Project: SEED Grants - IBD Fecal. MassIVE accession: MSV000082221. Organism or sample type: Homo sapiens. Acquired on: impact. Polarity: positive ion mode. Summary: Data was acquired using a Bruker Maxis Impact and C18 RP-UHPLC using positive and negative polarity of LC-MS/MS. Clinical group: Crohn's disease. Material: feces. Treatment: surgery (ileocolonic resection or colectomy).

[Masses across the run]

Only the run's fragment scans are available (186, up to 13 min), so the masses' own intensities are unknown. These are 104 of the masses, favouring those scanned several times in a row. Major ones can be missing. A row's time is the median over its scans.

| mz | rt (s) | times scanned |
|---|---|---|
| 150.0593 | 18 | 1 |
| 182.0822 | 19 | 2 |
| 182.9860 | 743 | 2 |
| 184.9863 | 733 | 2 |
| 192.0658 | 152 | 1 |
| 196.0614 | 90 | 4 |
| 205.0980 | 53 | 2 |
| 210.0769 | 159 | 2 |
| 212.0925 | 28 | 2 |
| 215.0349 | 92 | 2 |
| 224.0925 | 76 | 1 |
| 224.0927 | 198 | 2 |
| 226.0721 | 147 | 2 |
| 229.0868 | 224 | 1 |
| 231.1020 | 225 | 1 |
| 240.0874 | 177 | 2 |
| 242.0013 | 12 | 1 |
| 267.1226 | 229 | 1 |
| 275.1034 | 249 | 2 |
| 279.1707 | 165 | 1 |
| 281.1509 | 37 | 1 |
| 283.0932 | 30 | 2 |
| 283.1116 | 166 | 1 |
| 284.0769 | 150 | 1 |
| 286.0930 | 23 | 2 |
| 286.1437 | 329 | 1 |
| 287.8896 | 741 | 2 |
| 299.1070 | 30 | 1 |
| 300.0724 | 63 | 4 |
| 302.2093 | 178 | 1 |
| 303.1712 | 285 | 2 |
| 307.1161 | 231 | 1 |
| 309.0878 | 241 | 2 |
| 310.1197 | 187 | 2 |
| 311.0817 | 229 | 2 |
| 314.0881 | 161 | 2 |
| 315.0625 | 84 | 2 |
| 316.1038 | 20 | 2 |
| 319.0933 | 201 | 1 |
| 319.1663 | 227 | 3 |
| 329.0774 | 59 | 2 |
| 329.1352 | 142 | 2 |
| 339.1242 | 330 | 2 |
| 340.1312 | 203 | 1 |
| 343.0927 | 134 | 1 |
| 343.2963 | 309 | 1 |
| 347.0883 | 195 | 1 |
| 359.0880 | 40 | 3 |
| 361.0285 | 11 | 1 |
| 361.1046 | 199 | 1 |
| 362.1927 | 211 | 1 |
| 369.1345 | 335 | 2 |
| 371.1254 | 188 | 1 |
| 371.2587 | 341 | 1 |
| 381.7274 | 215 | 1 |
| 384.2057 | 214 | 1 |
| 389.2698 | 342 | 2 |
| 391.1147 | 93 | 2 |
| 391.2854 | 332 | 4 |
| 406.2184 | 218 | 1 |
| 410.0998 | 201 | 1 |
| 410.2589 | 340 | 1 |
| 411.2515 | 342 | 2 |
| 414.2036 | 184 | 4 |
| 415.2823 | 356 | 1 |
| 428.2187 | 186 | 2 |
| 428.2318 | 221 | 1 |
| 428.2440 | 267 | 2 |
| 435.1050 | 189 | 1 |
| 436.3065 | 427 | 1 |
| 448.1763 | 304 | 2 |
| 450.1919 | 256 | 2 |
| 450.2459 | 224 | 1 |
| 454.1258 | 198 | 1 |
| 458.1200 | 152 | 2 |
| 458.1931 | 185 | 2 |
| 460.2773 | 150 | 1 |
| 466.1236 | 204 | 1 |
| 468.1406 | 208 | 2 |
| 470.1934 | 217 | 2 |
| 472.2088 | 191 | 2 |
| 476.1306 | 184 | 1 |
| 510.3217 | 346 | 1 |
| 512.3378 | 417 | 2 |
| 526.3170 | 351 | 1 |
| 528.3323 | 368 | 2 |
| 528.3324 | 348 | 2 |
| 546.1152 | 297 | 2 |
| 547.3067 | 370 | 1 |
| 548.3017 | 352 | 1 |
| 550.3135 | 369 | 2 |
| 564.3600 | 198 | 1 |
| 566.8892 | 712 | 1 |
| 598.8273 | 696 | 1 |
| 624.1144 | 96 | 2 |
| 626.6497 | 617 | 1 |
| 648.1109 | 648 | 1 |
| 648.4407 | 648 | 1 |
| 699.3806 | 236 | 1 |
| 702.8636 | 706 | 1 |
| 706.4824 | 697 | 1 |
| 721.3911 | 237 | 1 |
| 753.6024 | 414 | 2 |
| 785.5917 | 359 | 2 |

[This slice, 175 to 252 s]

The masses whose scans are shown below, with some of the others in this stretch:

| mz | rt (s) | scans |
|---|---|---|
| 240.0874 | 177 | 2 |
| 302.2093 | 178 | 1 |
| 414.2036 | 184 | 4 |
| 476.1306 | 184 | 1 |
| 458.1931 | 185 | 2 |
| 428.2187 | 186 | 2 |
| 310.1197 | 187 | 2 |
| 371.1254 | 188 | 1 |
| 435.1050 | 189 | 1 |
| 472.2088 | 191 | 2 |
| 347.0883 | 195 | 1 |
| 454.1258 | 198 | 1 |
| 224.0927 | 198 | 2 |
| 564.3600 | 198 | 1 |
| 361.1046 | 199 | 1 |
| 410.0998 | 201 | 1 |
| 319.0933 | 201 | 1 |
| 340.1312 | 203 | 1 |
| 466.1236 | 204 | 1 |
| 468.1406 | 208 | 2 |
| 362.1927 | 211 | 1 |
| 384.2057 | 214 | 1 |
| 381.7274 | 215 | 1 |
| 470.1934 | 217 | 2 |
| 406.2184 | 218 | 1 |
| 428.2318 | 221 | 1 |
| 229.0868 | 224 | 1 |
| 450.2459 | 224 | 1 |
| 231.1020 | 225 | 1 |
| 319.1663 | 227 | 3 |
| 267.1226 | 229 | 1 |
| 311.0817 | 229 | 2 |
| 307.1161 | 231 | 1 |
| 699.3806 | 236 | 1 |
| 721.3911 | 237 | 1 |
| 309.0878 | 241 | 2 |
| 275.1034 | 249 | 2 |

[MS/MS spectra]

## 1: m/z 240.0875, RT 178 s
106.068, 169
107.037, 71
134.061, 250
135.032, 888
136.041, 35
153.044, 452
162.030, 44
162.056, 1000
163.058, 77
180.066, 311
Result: Assigned product ions: 180.066 C9H10NO3+, 162.056 C9H8NO2+, 134.061 C8H8NO+. C11H14NO5+; most likely C11H13NO5 as [M+H]+. No structure assigned. (p = 1.00) Class: Carboxylic acids and derivatives.

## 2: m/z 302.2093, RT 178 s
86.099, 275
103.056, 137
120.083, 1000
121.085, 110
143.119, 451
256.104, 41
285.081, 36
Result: Tentative composition C14H28N3O4+. This scan alone may not settle the call. Some main peaks are unassigned, so the spectrum may be mixed.

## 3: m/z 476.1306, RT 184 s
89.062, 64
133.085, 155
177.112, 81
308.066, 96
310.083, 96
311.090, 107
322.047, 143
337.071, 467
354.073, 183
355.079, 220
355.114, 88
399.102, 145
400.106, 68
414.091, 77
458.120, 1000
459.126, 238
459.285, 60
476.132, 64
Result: Neutral losses: H2O to 458.120.

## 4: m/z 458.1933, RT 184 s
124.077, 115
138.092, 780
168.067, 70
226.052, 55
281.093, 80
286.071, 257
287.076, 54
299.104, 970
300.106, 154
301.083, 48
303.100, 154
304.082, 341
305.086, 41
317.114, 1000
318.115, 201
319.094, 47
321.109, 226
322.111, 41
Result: Fragment formulas: 317.114 C16H17N2O5+, 299.104 C16H15N2O4+. Tentative composition C23H28N3O7+. (p = 0.82)

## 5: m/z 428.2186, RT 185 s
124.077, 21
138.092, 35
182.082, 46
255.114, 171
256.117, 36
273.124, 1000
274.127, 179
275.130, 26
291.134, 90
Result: Fragment formulas: 291.134 C15H19N2O4+, 273.124 C15H17N2O3+, 255.114 C15H15N2O2+, 182.082 C9H12NO3+. Ion formula C23H30N3O5+; adduct and structure open. (p = 0.97)

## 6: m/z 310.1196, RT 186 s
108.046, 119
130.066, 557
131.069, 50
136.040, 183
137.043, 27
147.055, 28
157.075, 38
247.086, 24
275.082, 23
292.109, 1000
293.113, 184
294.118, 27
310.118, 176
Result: Fragment formulas: 292.109 C17H14N3O2+, 136.040 C7H6NO2+, 130.066 C9H8N+, 108.046 C6H6NO+. C17H16N3O3+; most likely C17H15N3O3 as [M+H]+. No structure assigned. (p = 0.78)

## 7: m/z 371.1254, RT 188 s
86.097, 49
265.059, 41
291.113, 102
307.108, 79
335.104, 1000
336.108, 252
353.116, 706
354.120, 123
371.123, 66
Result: Peaks explained: 353.116 C19H17N2O5+, 335.104 C19H15N2O4+. Ion formula C19H19N2O6+; adduct and structure open. (p = 0.95)

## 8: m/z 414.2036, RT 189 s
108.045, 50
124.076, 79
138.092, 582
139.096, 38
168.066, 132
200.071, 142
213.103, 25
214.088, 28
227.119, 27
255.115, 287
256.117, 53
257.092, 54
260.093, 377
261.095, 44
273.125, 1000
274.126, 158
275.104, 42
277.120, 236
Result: Candidate ion formulas, none certain: C22H28N3O5+, score 0.44.

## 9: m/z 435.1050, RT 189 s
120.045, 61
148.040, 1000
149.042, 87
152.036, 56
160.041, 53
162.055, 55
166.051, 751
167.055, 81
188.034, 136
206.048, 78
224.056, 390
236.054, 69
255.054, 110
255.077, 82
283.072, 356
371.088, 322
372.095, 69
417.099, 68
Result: Neutral losses: CH2O2 + H2O to 371.088. Assigned ions: 166.051 C8H8NO3+, 148.040 C8H6NO2+. C19H19N2O10+; most likely C19H18N2O10 as [M+H]+. No structure assigned. (p = 0.73)

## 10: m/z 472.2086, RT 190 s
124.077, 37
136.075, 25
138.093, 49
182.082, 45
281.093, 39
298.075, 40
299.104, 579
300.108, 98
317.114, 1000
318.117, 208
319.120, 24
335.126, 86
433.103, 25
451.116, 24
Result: Tentative composition C24H30N3O7+. (p = 0.51)

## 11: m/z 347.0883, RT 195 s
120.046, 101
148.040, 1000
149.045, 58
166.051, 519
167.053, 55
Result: Assigned ions: 166.051 C8H8NO3+, 148.040 C8H6NO2+. C16H15N2O7+; most likely C16H14N2O7 as [M+H]+. No structure assigned. (p = 0.98)

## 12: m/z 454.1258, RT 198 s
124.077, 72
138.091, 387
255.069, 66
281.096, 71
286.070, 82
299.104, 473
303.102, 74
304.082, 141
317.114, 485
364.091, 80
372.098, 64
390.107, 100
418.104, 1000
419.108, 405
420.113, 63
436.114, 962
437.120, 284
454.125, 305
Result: Neutral losses: H2O to 436.114, 2 H2O to 418.104. By mass alone: 124.077 C7H10NO+.

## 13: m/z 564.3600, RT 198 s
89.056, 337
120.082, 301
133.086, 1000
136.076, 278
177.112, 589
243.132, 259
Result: Fragment formulas: 177.112 C8H17O4+, 133.086 C6H13O3+. Ion formula C24H54NO13+; adduct and structure open. (p = 0.92)

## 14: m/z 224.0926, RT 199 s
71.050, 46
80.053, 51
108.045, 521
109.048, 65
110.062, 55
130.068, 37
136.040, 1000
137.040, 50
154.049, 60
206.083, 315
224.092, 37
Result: Assigned ions: 206.083 C11H12NO3+, 136.040 C7H6NO2+, 108.045 C6H6NO+, 71.050 C4H7O+. C11H14NO4+; most likely C11H13NO4 as [M+H]+. No structure assigned. (p = 1.00).
Possible structures for C11H13NO4 [M+H]+ (probability): 5-(butanoylamino)-2-hydroxybenzoic acid, CCCC(=O)Nc1ccc(O)c(C(=O)O)c1 (48%); 2-hydroxy-5-(2-methylpropanoylamino)benzoic acid, CC(C)C(=O)Nc1ccc(O)c(C(=O)O)c1 (6%); not listed (46%)

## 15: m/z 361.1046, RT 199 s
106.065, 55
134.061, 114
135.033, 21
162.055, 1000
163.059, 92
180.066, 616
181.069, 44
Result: Assigned product ions: 180.066 C9H10NO3+, 162.055 C9H8NO2+, 134.061 C8H8NO+, 106.065 C7H8N+. C17H17N2O7+; most likely C17H16N2O7 as [M+H]+. No structure assigned. (p = 0.91)

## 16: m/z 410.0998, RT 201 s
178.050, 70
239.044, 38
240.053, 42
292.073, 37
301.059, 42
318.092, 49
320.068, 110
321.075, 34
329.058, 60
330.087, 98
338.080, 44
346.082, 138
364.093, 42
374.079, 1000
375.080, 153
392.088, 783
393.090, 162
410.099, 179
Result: Peaks explained: 392.088 C20H14N3O6+, 374.079 C20H12N3O5+, 330.087 C19H12N3O3+, 320.068 C17H10N3O4+. C20H16N3O7+; most likely C20H15N3O7 as [M+H]+. No structure assigned. (p = 0.97)

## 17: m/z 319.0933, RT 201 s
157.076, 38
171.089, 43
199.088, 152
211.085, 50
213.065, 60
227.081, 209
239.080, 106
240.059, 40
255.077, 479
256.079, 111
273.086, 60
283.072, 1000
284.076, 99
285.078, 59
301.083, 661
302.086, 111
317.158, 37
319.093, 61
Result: Fragments: 301.083 C15H13N2O5+, 283.072 C15H11N2O4+, 255.077 C14H11N2O3+, 227.081 C13H11N2O2+. C15H15N2O6+; most likely C15H14N2O6 as [M+H]+. No structure assigned. (p = 0.98)

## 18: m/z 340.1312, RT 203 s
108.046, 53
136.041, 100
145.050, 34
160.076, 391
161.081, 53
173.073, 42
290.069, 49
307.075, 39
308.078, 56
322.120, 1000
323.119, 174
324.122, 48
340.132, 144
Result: Neutral losses: H2O to 322.120. Fragments: 322.120 C18H16N3O3+, 173.073 C10H9N2O+, 160.076 C10H10NO+, 136.041 C7H6NO2+. C18H18N3O4+; most likely C18H17N3O4 as [M+H]+. No structure assigned. (p = 0.72)

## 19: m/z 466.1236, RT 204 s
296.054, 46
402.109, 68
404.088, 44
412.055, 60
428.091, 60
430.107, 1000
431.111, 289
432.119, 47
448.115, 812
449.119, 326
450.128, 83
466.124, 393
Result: Neutral losses: H2O to 448.115.

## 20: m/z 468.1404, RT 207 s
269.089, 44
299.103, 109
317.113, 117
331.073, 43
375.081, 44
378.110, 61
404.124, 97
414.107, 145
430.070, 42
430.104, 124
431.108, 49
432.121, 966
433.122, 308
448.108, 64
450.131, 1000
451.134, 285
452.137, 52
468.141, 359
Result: Neutral losses: H2O to 450.131, 2 H2O to 432.121, 3 H2O to 414.107. Candidate ion formulas, none certain: C21H21F3N3O6+, score 0.09.

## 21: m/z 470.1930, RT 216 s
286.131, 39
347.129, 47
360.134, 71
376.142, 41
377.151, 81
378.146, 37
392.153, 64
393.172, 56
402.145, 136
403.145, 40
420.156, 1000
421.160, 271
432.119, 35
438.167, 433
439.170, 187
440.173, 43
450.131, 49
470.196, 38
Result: Reads as metal adduct ion. (p = 0.52)

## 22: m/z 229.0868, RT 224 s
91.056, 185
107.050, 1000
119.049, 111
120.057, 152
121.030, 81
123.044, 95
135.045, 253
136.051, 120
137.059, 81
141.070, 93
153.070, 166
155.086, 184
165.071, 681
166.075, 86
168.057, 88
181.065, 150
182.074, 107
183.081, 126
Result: Assigned ions: 165.071 C13H9+, 135.045 C8H7O2+, 107.050 C7H7O+. C14H13O3+; most likely C14H12O3 as [M+H]+. No structure assigned. (p = 0.99).
Possible structures for C14H12O3 [M+H]+ (probability): Resveratrol, Oc1ccc(C=Cc2cc(O)cc(O)c2)cc1 (29%); 3-[(E)-2-(3-hydroxyphenyl)ethenyl]benzene-1,2-diol, Oc1cccc(C=Cc2cccc(O)c2O)c1 (8%); 4-[(E)-2-(4-hydroxyphenyl)ethenyl]benzene-1,2-diol, Oc1ccc(C=Cc2ccc(O)c(O)c2)cc1 (7%); not listed (56%)

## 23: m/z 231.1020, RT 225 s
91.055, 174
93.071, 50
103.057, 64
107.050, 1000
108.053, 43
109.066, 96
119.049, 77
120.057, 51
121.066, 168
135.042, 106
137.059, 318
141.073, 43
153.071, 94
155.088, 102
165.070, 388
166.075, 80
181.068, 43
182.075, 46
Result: Tentatively Dihydroresveratrol, Oc1ccc(CCc2cc(O)cc(O)c2)cc1 or a related isomer (C14H14O3, [M+H]+). (p = 0.61).
Possible structures for C14H14O3 [M+H]+ (probability): Dihydroresveratrol, Oc1ccc(CCc2cc(O)cc(O)c2)cc1 (41%); 4-[2-(4-hydroxyphenyl)ethyl]benzene-1,2-diol, Oc1ccc(CCc2ccc(O)c(O)c2)cc1 (5%); 3-[2-(4-Hydroxyphenyl)ethyl]benzene-1,2-diol, Oc1ccc(CCc2cccc(O)c2O)cc1 (5%); Demethylbatatasin IV, Oc1cc(O)cc(CCc2ccccc2O)c1 (3%); not listed (46%)

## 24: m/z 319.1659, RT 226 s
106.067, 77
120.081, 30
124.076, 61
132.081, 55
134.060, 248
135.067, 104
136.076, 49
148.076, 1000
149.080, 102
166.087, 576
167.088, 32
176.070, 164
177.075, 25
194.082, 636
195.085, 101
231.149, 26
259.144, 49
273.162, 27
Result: Peaks explained: 194.082 C10H12NO3+, 148.076 C9H10NO+. C17H23N2O4+; most likely C17H22N2O4 as [M+H]+. No structure assigned. (p = 0.88)

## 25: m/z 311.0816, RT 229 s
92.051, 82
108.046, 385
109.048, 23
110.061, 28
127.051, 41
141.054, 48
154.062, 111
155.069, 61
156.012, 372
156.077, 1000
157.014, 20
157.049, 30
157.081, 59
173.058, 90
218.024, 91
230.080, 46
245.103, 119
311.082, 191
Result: Peaks explained: 156.077 C6H10N3O2+, 156.012 C6H6NO2S+, 108.046 C6H6NO+. Likely Sulfadimethoxine, COc1cc(NS(=O)(=O)c2ccc(N)cc2)nc(OC)n1 (C12H14N4O4S, [M+H]+). (p = 0.79).
Possible structures for C12H14N4O4S [M+H]+ (probability): Sulfadimethoxine, COc1cc(NS(=O)(=O)c2ccc(N)cc2)nc(OC)n1 (79%); sulphamoprine, COc1cc(OC)nc(NS(=O)(=O)c2ccc(N)cc2)n1 (9%); Sulfadoxine, COc1ncnc(NS(=O)(=O)c2ccc(N)cc2)c1OC (5%); not listed (7%)

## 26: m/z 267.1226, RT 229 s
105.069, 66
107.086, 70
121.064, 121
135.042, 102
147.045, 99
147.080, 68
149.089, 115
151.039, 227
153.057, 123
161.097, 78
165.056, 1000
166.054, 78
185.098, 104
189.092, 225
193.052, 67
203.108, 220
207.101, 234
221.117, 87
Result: Assigned ions: 203.108 C13H15O2+, 189.092 C12H13O2+, 185.098 C13H13O+, 165.056 C9H9O3+, 151.039 C8H7O3+, 147.045 C9H7O2+. Ion formula C14H19O5+; adduct and structure open. (p = 0.98)

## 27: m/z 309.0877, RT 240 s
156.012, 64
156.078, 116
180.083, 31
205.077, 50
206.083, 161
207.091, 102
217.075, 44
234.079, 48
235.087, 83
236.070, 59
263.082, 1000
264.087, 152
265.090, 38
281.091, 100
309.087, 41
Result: Neutral losses: CH2O2 to 263.082. Assigned product ions: 263.082 C16H11N2O2+, 207.091 C14H11N2+. Likely Flazin, O=C(O)c1cc2c([nH]c3ccccc32)c(-c2ccc(CO)o2)n1 (C17H12N2O4, [M+H]+). (p = 0.80). Class: Harmala alkaloids.
Possible structures for C17H12N2O4 [M+H]+ (probability): Flazin, O=C(O)c1cc2c([nH]c3ccccc32)c(-c2ccc(CO)o2)n1 (80%); not listed (20%)

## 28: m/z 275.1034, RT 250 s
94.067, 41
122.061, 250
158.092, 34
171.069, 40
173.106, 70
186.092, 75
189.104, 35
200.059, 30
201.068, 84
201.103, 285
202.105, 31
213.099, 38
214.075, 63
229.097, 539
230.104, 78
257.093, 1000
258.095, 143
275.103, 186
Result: Fragment formulas: 257.093 C14H13N2O3+, 229.097 C13H13N2O2+, 201.103 C12H13N2O+, 201.068 C11H9N2O2+, 186.092 C12H12NO+, 122.061 C7H8NO+. C14H15N2O4+; most likely C14H14N2O4 as [M+H]+. No structure assigned. (p = 0.96)

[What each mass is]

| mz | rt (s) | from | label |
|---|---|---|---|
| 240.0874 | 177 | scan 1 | probably C11H13NO5 [M+H]+ |
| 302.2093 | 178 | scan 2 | tentatively C14H28N3O4+ (the spectrum may be mixed) |
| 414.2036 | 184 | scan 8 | unknown |
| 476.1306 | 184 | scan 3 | unknown |
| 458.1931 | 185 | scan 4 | tentatively C23H28N3O7+ |
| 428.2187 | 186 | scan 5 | C23H30N3O5+ |
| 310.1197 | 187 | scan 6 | probably C17H15N3O3 [M+H]+ |
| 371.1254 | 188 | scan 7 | C19H19N2O6+ |
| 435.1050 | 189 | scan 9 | probably C19H18N2O10 [M+H]+ |
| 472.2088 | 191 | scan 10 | tentatively C24H30N3O7+ |
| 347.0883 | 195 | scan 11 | probably C16H14N2O7 [M+H]+ |
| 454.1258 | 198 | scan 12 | unknown |
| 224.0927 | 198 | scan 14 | probably C11H13NO4 [M+H]+ |
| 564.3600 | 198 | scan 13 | C24H54NO13+ |
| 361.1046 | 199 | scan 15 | probably C17H16N2O7 [M+H]+ |
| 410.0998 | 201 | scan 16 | probably C20H15N3O7 [M+H]+ |
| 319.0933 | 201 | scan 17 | probably C15H14N2O6 [M+H]+ |
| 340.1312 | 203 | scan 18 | probably C18H17N3O4 [M+H]+ |
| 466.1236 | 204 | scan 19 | unknown |
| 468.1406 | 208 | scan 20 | unknown |
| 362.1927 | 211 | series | likely an ethoxylated polymer, in a series 44.026 Da apart in neutral mass |
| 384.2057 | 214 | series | likely an ethoxylated polymer, in a series 44.026 Da apart in neutral mass |
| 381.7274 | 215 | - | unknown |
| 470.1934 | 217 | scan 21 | probably a metal adduct ion |
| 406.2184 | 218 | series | likely an ethoxylated polymer, in a series 44.026 Da apart in neutral mass |
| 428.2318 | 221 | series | likely an ethoxylated polymer, in a series 44.026 Da apart in neutral mass |
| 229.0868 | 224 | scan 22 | probably C14H12O3 [M+H]+ |
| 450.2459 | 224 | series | likely an ethoxylated polymer, in a series 44.026 Da apart in neutral mass |
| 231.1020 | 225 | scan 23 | tentatively Dihydroresveratrol or an isomer, C14H14O3 [M+H]+ |
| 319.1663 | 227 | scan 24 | probably C17H22N2O4 [M+H]+ |
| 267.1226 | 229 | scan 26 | C14H19O5+ |
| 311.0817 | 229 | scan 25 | likely Sulfadimethoxine, C12H14N4O4S [M+H]+, often an added standard |
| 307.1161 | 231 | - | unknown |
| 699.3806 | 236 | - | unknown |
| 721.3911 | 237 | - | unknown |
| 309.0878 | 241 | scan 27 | likely Flazin, C17H12N2O4 [M+H]+ |
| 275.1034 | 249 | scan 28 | probably C14H14N2O4 [M+H]+ |